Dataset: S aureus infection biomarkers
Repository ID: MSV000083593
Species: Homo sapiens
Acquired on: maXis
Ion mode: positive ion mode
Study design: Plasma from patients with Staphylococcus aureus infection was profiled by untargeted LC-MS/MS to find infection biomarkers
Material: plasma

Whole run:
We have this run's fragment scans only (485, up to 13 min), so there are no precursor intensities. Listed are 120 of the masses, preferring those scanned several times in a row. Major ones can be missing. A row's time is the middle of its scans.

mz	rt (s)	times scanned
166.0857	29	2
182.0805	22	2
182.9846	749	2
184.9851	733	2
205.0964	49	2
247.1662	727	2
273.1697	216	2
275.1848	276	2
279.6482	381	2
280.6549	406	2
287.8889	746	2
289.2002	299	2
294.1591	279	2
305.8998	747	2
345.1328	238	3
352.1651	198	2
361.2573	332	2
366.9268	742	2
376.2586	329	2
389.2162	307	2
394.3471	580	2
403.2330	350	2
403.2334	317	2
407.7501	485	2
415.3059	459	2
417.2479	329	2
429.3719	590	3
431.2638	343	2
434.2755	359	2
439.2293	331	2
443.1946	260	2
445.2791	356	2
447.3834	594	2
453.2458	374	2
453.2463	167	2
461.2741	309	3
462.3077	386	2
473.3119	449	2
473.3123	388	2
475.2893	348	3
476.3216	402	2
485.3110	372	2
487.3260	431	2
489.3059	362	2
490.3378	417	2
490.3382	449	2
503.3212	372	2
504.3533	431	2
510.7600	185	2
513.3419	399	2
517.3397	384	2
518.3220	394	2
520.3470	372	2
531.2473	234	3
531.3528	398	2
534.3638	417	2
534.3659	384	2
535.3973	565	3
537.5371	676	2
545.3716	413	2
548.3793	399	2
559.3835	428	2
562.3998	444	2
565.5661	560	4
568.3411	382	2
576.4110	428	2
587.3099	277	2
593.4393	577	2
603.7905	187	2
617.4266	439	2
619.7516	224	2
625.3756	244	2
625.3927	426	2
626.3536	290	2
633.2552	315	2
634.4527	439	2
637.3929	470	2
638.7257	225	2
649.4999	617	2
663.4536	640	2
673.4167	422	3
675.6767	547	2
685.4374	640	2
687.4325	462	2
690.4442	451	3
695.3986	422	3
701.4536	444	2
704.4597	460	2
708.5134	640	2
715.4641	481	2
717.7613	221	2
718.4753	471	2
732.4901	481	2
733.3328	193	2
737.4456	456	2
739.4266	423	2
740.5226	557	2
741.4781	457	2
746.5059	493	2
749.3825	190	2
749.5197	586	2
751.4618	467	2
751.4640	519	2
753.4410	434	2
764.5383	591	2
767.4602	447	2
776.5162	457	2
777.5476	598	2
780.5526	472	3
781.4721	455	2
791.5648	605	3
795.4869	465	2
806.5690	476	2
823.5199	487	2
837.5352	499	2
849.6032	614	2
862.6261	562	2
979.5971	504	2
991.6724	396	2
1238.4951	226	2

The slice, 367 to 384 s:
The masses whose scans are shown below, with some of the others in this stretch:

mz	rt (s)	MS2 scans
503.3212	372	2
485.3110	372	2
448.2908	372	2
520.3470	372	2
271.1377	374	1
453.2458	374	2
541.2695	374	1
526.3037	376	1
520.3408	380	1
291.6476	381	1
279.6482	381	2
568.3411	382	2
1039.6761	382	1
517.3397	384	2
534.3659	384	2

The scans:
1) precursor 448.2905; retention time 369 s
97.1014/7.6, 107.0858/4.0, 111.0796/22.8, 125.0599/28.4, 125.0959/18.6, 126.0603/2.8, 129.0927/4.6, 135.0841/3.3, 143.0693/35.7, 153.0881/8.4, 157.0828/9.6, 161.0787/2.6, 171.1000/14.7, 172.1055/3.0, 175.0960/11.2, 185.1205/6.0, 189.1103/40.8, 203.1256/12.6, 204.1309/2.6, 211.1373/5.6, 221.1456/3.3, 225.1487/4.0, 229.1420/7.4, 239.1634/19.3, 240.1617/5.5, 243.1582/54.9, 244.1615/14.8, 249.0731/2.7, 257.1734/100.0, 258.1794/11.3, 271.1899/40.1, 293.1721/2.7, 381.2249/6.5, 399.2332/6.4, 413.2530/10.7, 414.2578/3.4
Ion C22H42NO8+, likely [M+NH4]+ of C22H38O8; structure open.
Fragment ions:
413.2530: C22H37O7+ loss of H2O + NH3
399.2332: C21H35O7+
381.2249: C21H33O6+
271.1899: C15H27O4+
257.1734: C14H25O4+
243.1582: C13H23O4+
239.1634: C14H23O3+
229.1420: C12H21O4+
203.1256: C10H19O4+
189.1103: C9H17O4+
175.0960: C8H15O4+
171.1000: C9H15O3+
143.0693: C7H11O3+
125.0959: C8H13O+
125.0599: C7H9O2+
111.0796: C7H11O+
97.1014: C7H13+

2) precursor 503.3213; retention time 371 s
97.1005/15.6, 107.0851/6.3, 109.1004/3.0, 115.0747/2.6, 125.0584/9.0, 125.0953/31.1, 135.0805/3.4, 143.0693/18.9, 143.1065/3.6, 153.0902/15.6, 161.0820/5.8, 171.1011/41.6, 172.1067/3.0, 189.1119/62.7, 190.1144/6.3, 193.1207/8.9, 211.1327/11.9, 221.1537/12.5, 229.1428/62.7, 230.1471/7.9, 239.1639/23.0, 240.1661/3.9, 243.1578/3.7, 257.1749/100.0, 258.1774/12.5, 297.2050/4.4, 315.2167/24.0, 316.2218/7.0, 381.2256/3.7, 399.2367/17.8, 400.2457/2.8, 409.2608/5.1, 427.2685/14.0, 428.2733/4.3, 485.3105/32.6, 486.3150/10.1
Best ion formula, uncertain: C26H47O9+.
Fragment ions:
485.3105: C26H45O8+ loss of H2O
427.2685: C23H39O7+ loss of C3H8O2
399.2367: C21H35O7+
315.2167: C17H31O5+
297.2050: C17H29O4+
257.1749: C14H25O4+
239.1639: C14H23O3+
229.1428: C12H21O4+
221.1537: C14H21O2+
211.1327: C12H19O3+
193.1207: C12H17O2+
189.1119: C9H17O4+
171.1011: C9H15O3+
153.0902: C9H13O2+
143.0693: C7H11O3+
125.0953: C8H13O+
125.0584: C7H9O2+
107.0851: C8H11+
97.1005: C7H13+

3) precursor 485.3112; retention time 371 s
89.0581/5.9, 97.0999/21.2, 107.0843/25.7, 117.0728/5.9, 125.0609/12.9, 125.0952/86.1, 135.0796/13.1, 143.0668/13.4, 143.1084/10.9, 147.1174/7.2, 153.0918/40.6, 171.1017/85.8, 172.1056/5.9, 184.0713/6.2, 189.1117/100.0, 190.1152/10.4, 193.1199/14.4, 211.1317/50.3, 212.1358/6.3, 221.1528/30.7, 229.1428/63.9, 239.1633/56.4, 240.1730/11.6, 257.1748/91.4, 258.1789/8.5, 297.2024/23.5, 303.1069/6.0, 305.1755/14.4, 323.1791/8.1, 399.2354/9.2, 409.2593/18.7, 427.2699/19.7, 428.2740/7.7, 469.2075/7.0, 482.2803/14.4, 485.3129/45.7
Best ion formula, uncertain: C26H45O8+.
Fragment ions:
485.3129: precursor
427.2699: C23H39O7+ loss of C3H6O
409.2593: C23H37O6+ loss of C3H8O2
399.2354: C21H35O7+ loss of C5H10O
303.1069: C13H19O8+
297.2024: C17H29O4+
257.1748: C14H25O4+
239.1633: C14H23O3+
229.1428: C12H21O4+
221.1528: C14H21O2+
211.1317: C12H19O3+
193.1199: C12H17O2+
189.1117: C9H17O4+
171.1017: C9H15O3+
135.0796: C9H11O+
125.0952: C8H13O+
107.0843: C8H11+
97.0999: C7H13+

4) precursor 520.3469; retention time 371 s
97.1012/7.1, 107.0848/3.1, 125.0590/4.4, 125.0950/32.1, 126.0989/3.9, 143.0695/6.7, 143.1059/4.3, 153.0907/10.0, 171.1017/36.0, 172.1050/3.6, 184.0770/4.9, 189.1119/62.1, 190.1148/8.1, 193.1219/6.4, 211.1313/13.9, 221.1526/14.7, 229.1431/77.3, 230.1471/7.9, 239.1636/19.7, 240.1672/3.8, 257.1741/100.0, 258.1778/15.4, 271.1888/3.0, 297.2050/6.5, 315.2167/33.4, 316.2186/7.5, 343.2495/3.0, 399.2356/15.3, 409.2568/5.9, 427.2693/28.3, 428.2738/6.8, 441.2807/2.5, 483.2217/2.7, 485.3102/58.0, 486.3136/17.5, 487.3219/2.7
Best ion formula, uncertain: C26H50NO9+.
Fragment ions:
485.3102: C26H45O8+ loss of H2O + NH3
427.2693: C23H39O7+
409.2568: C23H37O6+
315.2167: C17H31O5+
297.2050: C17H29O4+
257.1741: C14H25O4+
239.1636: C14H23O3+
229.1431: C12H21O4+
221.1526: C14H21O2+
211.1313: C12H19O3+
193.1219: C12H17O2+
189.1119: C9H17O4+
171.1017: C9H15O3+
153.0907: C9H13O2+
143.1059: C8H15O2+
143.0695: C7H11O3+
125.0950: C8H13O+
125.0590: C7H9O2+
97.1012: C7H13+

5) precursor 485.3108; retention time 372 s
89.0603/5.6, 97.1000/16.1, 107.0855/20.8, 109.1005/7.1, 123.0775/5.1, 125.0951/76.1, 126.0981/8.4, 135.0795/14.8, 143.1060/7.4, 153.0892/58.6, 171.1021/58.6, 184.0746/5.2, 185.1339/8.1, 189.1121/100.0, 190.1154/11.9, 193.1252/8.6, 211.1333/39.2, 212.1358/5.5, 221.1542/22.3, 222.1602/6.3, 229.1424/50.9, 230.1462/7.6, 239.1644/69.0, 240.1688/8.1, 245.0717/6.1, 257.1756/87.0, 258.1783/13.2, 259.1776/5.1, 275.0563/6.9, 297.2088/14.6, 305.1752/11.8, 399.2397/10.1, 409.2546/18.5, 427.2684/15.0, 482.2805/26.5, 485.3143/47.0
Best ion formula, uncertain: C26H45O8+.
Fragment ions:
485.3143: precursor
427.2684: C23H39O7+ loss of C3H6O
409.2546: C23H37O6+ loss of C3H8O2
239.1644: C14H23O3+
229.1424: C12H21O4+
221.1542: C14H21O2+
211.1333: C12H19O3+
189.1121: C9H17O4+
171.1021: C9H15O3+
153.0892: C9H13O2+
143.1060: C8H15O2+
135.0795: C9H11O+
125.0951: C8H13O+
109.1005: C8H13+
107.0855: C8H11+
97.1000: C7H13+
89.0603: C4H9O2+

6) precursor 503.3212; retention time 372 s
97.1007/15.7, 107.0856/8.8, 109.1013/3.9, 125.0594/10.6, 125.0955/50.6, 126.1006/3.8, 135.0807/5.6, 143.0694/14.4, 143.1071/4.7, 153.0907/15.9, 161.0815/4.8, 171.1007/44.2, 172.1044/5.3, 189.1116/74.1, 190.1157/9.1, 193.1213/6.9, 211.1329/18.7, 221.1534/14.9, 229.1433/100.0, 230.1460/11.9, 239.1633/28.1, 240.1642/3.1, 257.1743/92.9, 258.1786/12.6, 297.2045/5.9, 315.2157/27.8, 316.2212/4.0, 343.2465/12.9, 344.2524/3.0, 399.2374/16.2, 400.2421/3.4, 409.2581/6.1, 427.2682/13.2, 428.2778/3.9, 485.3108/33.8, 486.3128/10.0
Best ion formula, uncertain: C26H47O9+.
Fragment ions:
485.3108: C26H45O8+ loss of H2O
427.2682: C23H39O7+ loss of C3H8O2
409.2581: C23H37O6+
399.2374: C21H35O7+
343.2465: C19H35O5+
315.2157: C17H31O5+
297.2045: C17H29O4+
257.1743: C14H25O4+
239.1633: C14H23O3+
229.1433: C12H21O4+
221.1534: C14H21O2+
211.1329: C12H19O3+
193.1213: C12H17O2+
189.1116: C9H17O4+
171.1007: C9H15O3+
153.0907: C9H13O2+
143.1071: C8H15O2+
143.0694: C7H11O3+
135.0807: C9H11O+
125.0955: C8H13O+
125.0594: C7H9O2+
107.0856: C8H11+
97.1007: C7H13+

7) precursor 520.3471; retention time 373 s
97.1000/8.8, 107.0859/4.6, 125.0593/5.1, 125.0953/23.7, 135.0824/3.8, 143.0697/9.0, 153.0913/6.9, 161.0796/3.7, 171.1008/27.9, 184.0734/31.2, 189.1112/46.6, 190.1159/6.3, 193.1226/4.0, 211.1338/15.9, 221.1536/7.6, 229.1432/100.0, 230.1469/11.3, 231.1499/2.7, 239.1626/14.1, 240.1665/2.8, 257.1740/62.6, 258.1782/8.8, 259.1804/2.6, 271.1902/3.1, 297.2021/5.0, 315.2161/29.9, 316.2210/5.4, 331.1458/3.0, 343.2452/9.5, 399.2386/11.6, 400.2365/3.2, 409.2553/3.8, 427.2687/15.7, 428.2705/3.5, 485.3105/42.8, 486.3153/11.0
Losses from the precursor: H2O + NH3 to 485.3105. Fragments with one fitting formula: 97.1000 C7H13+.

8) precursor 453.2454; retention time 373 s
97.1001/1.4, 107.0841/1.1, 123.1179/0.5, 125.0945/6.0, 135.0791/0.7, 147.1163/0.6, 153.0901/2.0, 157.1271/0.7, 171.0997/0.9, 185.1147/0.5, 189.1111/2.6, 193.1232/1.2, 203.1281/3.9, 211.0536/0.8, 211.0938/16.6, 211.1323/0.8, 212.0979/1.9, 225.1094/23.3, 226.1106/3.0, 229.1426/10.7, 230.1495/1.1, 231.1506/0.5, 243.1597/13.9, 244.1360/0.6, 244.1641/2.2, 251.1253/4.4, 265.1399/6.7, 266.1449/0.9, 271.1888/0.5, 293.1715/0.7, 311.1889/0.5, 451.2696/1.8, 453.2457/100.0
Appears at about the same time as scan 1, and the two masses fit one molecule, C22H38O8, as [M+NH4]+ there and [M+Na]+ here. That would make the ion C22H38NaO8+.
Fragment ions:
453.2457: precursor
265.1399: C13H22NaO4+
243.1597: C13H23O4+
229.1426: C12H21O4+
211.0938: C9H16NaO4+
203.1281: C10H19O4+
189.1111: C9H17O4+
153.0901: C9H13O2+
125.0945: C8H13O+
107.0841: C8H11+
97.1001: C7H13+

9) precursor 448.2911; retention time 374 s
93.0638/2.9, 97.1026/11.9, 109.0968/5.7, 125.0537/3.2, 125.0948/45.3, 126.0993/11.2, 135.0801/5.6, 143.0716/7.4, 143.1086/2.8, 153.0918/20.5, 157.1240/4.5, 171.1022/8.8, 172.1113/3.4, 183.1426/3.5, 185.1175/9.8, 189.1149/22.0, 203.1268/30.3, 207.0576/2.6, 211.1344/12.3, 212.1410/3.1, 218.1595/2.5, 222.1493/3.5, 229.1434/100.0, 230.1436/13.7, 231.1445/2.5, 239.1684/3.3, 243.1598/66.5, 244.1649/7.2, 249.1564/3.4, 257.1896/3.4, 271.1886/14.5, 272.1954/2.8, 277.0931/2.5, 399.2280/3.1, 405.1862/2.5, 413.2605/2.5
Composition C22H42NO8+; not identified further.
Fragment ions:
271.1886: C15H27O4+
243.1598: C13H23O4+
229.1434: C12H21O4+
211.1344: C15H17N+•
203.1268: C10H19O4+
189.1149: C12H15NO+•
185.1175: C10H17O3+
135.0801: C9H11O+
125.0948: C8H13O+

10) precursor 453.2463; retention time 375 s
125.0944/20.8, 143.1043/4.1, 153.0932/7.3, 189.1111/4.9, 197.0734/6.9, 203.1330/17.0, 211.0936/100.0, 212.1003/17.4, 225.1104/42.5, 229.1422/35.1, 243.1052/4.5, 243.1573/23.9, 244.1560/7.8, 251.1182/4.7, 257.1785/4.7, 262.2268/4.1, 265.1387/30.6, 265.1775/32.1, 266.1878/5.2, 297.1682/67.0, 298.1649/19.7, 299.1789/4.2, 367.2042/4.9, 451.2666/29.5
Elutes with scan 1, and the two masses fit one molecule, C22H38O8, as [M+NH4]+ there and [M+Na]+ here. The ion is then C22H38NaO8+.
Fragment ions:
265.1387: C13H22NaO4+
243.1052: C8H19O8+
229.1422: C12H21O4+
211.0936: C9H16NaO4+
189.1111: C9H17O4+

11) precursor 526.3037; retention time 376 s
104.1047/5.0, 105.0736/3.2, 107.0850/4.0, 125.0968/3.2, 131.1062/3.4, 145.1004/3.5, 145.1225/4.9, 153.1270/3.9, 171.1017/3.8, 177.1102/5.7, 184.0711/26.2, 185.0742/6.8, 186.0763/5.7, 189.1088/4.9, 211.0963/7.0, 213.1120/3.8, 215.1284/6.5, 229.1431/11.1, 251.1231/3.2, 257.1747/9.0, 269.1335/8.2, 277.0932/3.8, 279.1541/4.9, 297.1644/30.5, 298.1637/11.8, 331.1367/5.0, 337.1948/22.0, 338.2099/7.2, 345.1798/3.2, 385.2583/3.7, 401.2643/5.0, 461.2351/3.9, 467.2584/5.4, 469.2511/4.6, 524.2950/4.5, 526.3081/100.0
Fragments with one fitting formula: 145.1225 C8H17O2+, 145.1004 C11H13+, 107.0850 C8H11+.

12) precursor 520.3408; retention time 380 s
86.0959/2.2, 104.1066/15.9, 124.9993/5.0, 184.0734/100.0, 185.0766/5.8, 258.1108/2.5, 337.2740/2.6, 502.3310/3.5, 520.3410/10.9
Fragments are those of a lysophosphatidylcholine. Mass fits LPC 18:2, C26H50NO7P, as [M+H]+.
Fragment ions:
520.3410: precursor
184.0734: C5H15NO4P+
124.9993: C2H6O4P+
104.1066: C5H14NO+

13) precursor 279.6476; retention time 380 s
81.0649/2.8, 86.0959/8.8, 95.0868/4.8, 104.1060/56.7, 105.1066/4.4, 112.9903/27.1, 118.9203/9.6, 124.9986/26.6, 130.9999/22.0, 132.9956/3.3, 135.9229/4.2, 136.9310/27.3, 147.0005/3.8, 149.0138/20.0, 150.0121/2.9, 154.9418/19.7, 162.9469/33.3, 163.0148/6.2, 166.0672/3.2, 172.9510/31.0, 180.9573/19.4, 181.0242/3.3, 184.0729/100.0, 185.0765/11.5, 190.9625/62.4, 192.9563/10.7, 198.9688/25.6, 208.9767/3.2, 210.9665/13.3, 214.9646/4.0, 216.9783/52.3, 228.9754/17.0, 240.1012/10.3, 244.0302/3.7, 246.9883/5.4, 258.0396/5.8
No annotation.

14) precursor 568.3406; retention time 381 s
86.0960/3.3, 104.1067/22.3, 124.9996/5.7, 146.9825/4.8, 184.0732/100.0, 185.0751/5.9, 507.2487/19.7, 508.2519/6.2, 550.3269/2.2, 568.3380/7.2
Likely the lipid LPC 22:6 (C30H50NO7P, [M+H]+).
Fragment ions:
568.3380: precursor
184.0732: C5H15NO4P+
146.9825: C4H4O4P+
124.9996: C2H6O4P+
104.1067: C5H14NO+

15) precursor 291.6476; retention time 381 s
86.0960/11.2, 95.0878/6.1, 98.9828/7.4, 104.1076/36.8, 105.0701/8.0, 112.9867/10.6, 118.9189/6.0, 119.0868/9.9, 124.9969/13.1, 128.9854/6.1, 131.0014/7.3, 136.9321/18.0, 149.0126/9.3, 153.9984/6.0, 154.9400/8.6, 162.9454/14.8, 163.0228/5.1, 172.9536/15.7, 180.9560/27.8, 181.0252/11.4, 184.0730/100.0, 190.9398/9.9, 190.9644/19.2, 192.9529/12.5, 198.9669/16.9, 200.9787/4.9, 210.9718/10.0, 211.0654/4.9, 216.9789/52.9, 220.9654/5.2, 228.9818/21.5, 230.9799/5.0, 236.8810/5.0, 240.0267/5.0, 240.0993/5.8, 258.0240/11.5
Fragments with one fitting formula: 86.0960 C5H12N+.

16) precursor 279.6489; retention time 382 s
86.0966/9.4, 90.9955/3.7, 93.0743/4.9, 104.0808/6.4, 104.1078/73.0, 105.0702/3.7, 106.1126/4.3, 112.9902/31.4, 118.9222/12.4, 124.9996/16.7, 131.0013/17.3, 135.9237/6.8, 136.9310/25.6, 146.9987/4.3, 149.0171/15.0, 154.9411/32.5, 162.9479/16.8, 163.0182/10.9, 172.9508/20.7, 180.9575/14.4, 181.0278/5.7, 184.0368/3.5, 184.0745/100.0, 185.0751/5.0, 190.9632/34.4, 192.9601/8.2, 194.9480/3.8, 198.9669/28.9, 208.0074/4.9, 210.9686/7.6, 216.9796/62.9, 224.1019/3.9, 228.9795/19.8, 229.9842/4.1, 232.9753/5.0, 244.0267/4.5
No annotation.

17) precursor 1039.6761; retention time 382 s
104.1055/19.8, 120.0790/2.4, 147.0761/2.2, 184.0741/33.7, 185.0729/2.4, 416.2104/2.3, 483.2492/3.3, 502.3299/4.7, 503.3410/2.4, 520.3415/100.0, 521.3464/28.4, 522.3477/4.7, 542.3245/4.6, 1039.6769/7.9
Appears at about the same time as scan 12, and together they fit one molecule, C26H50NO7P, as [M+H]+ there and [2M+H]+ here. The ion is then C52H101N2O14P2+.

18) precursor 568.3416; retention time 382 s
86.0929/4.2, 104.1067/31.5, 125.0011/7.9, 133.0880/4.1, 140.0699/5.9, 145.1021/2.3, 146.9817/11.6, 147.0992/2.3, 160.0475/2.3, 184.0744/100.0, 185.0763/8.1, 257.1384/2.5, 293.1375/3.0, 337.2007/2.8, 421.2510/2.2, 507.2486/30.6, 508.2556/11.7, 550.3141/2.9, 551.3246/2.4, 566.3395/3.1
Likely the lipid LPC 22:6 (C30H50NO7P, [M+H]+).
Fragment ions:
508.2556: C27H41O7P+•
140.0699: C7H10NO2+
104.1067: C5H14NO+

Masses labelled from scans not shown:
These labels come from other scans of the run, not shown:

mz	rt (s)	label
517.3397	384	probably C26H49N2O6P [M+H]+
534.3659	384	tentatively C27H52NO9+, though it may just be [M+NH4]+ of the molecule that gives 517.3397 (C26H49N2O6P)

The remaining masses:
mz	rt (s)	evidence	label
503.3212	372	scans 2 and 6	tentatively C26H47O9+
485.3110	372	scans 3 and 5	tentatively C26H45O8+
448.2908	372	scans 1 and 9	probably C22H38O8 [M+NH4]+
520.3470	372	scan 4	tentatively C26H50NO9+
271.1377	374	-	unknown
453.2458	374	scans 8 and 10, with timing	probably [M+Na]+ of the molecule that gives 448.2908 (C22H38O8)
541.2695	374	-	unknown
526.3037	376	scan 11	unknown
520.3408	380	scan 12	LPC 18:2, C26H50NO7P [M+H]+
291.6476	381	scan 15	unknown
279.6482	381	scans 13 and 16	unknown
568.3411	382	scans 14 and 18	likely LPC 22:6, C30H50NO7P [M+H]+
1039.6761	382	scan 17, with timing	probably [2M+H]+ of the molecule that gives 520.3408 (LPC 18:2)

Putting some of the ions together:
- At 372 s, 2 masses probably come from one molecule, C22H38O8: 448.2908 [M+NH4]+ and 453.2458 [M+Na]+.
- At 380 s, 2 masses probably come from one molecule, LPC 18:2 (C26H50NO7P): 520.3408 [M+H]+ and 1039.6761 [2M+H]+.